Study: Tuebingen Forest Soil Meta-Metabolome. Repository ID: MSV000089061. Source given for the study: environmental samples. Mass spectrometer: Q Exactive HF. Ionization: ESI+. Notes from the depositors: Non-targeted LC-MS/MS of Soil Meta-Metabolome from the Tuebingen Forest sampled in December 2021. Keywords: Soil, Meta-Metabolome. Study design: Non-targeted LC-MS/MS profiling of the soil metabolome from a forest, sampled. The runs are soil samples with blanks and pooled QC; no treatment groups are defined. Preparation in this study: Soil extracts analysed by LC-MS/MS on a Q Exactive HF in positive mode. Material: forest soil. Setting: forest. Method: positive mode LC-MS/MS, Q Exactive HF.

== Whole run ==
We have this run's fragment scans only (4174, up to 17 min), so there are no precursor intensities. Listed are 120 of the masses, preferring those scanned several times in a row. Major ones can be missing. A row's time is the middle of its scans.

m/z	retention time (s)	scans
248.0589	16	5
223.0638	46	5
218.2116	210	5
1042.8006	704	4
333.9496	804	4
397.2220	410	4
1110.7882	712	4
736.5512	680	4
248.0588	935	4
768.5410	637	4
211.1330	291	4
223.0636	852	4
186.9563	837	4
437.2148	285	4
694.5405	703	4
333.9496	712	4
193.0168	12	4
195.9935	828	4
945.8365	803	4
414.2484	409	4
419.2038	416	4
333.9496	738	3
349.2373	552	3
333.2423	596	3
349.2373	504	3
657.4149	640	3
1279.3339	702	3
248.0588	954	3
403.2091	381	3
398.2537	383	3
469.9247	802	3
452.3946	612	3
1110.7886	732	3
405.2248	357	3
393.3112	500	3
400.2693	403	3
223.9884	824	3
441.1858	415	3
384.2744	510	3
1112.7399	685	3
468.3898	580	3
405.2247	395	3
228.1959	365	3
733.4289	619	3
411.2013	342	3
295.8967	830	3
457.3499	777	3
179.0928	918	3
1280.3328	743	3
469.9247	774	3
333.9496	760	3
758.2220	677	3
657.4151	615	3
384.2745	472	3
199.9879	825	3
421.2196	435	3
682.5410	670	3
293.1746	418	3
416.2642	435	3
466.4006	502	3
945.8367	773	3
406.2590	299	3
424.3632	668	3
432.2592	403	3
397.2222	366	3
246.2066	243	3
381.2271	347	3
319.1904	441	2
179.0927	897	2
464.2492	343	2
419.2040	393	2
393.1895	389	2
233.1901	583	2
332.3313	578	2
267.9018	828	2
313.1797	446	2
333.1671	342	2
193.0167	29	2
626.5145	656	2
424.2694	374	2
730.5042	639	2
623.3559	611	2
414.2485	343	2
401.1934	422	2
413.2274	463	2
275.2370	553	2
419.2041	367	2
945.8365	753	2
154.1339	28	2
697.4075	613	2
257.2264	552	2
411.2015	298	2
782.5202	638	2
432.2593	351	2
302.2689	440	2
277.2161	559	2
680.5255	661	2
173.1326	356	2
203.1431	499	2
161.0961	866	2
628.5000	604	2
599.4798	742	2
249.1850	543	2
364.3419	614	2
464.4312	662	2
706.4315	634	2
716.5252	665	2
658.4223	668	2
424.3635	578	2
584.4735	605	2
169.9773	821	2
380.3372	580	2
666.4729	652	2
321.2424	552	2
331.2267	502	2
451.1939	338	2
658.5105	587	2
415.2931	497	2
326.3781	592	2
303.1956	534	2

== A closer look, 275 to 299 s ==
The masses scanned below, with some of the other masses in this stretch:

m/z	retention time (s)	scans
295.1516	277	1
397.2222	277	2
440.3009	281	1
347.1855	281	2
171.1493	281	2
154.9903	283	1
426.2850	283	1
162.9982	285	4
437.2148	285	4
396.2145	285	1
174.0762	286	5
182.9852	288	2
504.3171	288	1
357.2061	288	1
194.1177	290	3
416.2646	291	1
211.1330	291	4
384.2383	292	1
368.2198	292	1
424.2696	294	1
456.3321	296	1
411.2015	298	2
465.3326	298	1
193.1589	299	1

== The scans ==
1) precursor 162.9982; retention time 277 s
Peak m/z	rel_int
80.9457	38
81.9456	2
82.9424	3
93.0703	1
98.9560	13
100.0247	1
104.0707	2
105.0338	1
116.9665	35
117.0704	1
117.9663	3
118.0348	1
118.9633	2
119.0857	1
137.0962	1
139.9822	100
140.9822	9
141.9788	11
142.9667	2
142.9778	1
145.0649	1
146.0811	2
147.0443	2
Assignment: Likely inorganic or metal-containing ion.

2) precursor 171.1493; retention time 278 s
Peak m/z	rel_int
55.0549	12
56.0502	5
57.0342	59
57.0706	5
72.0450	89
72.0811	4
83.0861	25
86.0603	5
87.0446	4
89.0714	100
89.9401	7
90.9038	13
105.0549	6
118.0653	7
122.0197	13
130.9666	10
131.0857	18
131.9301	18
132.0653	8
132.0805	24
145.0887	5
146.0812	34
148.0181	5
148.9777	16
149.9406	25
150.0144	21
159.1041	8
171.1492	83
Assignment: Fragment formulas: 89.0714 C3H9N2O+, 72.0450 C3H6NO+, 57.0342 C3H5O+. Ion C9H19N2O+, likely [M+H]+ of C9H18N2O; structure open.

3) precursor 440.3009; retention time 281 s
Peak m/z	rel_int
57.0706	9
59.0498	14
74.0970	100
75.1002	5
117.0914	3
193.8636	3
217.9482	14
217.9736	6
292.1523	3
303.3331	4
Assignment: Assigned product ions: 74.0970 C4H12N+, 59.0498 C3H7O+, 57.0706 C4H9+. Composition C24H42NO6+; not identified further.

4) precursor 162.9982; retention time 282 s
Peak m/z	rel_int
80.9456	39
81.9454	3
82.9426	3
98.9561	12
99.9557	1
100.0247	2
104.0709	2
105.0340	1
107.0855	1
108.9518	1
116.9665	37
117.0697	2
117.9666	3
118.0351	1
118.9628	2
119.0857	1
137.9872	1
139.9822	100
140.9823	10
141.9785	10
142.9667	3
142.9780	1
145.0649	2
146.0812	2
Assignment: Likely inorganic or metal-containing ion.

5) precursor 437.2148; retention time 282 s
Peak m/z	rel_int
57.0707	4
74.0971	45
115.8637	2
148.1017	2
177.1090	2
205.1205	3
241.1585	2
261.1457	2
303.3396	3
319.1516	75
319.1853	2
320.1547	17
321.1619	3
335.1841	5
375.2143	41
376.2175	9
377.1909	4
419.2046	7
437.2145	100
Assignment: Ion C21H34NaO8+, likely [M+Na]+ of C21H34O8; structure open.

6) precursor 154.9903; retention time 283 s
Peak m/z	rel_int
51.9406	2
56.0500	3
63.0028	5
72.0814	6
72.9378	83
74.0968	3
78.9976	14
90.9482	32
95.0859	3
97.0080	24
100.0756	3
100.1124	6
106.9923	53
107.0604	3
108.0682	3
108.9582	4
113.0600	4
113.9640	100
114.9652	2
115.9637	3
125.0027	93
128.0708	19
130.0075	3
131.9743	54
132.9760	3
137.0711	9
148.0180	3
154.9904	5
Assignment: Likely iron adduct ion: FeC4H7N2O+.

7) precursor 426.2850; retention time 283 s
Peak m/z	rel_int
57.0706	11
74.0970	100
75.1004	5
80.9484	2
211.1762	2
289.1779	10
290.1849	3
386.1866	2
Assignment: Fragment formulas: 74.0970 C4H12N+, 57.0706 C4H9+. Best ion formula, uncertain: C23H40NO6+.

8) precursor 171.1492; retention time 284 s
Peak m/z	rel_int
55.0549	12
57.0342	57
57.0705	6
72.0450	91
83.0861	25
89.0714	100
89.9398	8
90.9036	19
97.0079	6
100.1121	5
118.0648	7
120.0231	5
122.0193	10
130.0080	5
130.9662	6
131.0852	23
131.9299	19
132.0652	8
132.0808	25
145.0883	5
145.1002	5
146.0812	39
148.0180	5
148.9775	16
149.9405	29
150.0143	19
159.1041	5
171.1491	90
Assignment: Fragments: 89.0714 C3H9N2O+, 83.0861 C6H11+, 72.0450 C3H6NO+, 57.0705 C4H9+, 57.0342 C3H5O+, 55.0549 C4H7+. Ion C9H19N2O+, likely [M+H]+ of C9H18N2O; structure open.

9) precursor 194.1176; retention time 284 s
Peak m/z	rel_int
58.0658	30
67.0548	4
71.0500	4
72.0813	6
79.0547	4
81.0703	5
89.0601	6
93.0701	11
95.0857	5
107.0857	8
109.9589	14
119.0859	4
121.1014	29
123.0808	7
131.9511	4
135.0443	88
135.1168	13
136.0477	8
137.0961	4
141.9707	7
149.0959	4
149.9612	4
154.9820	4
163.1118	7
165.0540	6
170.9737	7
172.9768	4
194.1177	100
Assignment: Assigned product ions: 135.1168 C10H15+, 135.0443 C8H7O2+, 58.0658 C3H8N+. Composition C11H16NO2+; not identified further.
Chance of each structure:
7% (3-carboxyphenyl)methyl-trimethylazanium, C[N+](C)(C)Cc1cccc(C(=O)O)c1 as [M]+
5% 1,3-Benzodioxolylbutanamine, CCC(N)Cc1ccc2c(c1)OCO2 as [M+H]+
88% not listed

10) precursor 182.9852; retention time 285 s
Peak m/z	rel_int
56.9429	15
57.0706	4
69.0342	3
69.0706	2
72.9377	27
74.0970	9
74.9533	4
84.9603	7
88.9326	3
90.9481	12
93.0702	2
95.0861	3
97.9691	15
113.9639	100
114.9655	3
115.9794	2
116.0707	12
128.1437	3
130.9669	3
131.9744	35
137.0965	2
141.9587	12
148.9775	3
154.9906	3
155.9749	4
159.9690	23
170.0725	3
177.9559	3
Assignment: Likely inorganic or metal-containing ion.

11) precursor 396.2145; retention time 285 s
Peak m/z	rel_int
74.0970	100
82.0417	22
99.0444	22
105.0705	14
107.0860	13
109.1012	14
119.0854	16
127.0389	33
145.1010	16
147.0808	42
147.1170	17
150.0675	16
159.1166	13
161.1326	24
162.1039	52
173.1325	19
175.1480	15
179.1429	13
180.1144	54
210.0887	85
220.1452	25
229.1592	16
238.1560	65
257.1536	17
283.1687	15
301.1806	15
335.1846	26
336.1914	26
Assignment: Best ion formula, uncertain: C22H31NNaO4+. Another ion of the same compound would help confirm this.

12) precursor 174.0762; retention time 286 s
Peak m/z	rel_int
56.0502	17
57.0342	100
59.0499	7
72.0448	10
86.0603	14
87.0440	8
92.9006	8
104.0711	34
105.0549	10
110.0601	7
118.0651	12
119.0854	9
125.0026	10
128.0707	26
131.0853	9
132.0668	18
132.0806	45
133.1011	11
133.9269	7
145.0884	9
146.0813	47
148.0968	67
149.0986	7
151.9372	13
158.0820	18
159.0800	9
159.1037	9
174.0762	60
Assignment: Fragments: 146.0813 C6H12NO3+, 104.0711 C4H10NO2+, 57.0342 C3H5O+. Composition C7H12NO4+; not identified further.

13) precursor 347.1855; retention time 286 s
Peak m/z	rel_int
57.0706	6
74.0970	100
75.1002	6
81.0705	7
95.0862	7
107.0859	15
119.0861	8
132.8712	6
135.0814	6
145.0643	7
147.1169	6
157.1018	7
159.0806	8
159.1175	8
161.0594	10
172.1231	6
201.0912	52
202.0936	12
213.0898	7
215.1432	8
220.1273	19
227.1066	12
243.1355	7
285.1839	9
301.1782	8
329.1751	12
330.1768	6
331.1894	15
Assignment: Fragments: 201.0912 C13H13O2+, 107.0859 C8H11+. Composition C20H27O5+; not identified further. Much of the strong signal is not assigned to this ion.

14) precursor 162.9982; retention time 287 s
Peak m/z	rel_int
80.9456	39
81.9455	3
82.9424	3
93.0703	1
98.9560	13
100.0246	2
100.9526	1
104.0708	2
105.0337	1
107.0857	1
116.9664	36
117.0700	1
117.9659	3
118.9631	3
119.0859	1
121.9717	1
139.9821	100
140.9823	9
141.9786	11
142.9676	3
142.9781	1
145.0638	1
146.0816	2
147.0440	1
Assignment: Likely inorganic or metal-containing ion.

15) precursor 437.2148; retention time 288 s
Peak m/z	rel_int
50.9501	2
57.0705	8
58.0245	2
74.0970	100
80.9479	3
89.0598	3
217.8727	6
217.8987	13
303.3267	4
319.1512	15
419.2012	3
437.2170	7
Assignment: Composition C21H34NaO8+; not identified further. This scan alone may not settle the call. Much of the strong signal is not assigned to this ion.

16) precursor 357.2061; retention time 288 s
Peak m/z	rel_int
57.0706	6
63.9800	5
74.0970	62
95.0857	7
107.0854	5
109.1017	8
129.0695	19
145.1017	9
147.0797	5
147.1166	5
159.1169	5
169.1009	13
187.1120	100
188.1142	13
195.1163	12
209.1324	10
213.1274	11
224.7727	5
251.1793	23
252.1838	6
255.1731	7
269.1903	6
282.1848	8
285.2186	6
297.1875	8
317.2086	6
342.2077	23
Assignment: Peaks explained: 251.1793 C19H23+, 187.1120 C13H15O+. Composition C22H29O4+; not identified further.

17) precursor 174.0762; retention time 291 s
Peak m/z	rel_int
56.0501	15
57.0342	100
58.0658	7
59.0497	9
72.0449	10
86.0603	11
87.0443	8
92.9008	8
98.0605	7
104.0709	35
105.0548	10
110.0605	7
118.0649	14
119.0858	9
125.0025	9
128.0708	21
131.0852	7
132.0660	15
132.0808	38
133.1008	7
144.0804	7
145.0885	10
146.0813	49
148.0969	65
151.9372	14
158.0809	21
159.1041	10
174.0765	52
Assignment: Fragment formulas: 146.0813 C6H12NO3+, 132.0660 C5H10NO3+, 128.0708 C6H10NO2+, 104.0709 C4H10NO2+, 57.0342 C3H5O+, 56.0501 C3H6N+. Composition C7H12NO4+; not identified further.

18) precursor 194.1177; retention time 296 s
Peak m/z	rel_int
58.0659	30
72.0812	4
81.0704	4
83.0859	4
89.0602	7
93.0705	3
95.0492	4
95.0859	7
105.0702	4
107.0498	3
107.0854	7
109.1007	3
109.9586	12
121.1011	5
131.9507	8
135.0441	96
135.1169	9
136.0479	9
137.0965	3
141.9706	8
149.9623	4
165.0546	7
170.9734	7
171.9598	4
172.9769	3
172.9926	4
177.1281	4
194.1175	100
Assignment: Peaks explained: 135.1169 C10H15+, 135.0441 C8H7O2+, 107.0854 C8H11+, 58.0659 C3H8N+. Composition C11H16NO2+; not identified further.

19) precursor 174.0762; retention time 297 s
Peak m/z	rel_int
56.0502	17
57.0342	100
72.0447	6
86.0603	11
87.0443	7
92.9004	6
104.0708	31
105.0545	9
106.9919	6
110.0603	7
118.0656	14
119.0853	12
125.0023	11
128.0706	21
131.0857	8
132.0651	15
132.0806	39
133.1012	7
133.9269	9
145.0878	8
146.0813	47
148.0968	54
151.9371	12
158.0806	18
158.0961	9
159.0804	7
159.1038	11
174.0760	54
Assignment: Assigned product ions: 146.0813 C6H12NO3+, 57.0342 C3H5O+. Composition C7H12NO4+; not identified further.

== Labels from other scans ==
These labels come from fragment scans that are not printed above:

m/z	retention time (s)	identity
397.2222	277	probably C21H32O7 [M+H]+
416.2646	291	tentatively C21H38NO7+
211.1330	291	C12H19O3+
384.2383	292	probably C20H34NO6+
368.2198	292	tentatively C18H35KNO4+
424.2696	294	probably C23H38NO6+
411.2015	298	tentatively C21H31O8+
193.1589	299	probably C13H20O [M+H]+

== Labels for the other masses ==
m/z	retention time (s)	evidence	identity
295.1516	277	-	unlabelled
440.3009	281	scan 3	C24H42NO6+
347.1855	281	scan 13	probably C20H27O5+ (the spectrum may be mixed)
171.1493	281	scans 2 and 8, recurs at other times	probably C9H18N2O [M+H]+ (perhaps background, or a peak's tail)
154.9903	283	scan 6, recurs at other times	probably an iron adduct ion (perhaps background, or a peak's tail)
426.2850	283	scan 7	tentatively C23H40NO6+
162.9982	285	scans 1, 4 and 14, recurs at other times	probably an inorganic or metal-containing ion (perhaps background, or a peak's tail)
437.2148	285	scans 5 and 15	probably C21H34O8 [M+Na]+
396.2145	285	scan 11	tentatively C22H31NNaO4+
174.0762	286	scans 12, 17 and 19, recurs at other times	C7H12NO4+ (perhaps background, or a peak's tail)
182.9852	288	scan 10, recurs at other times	probably an inorganic or metal-containing ion (perhaps background, or a peak's tail)
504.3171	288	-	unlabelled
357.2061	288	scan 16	C22H29O4+
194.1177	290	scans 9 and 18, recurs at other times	C11H16NO2+ (perhaps background, or a peak's tail)
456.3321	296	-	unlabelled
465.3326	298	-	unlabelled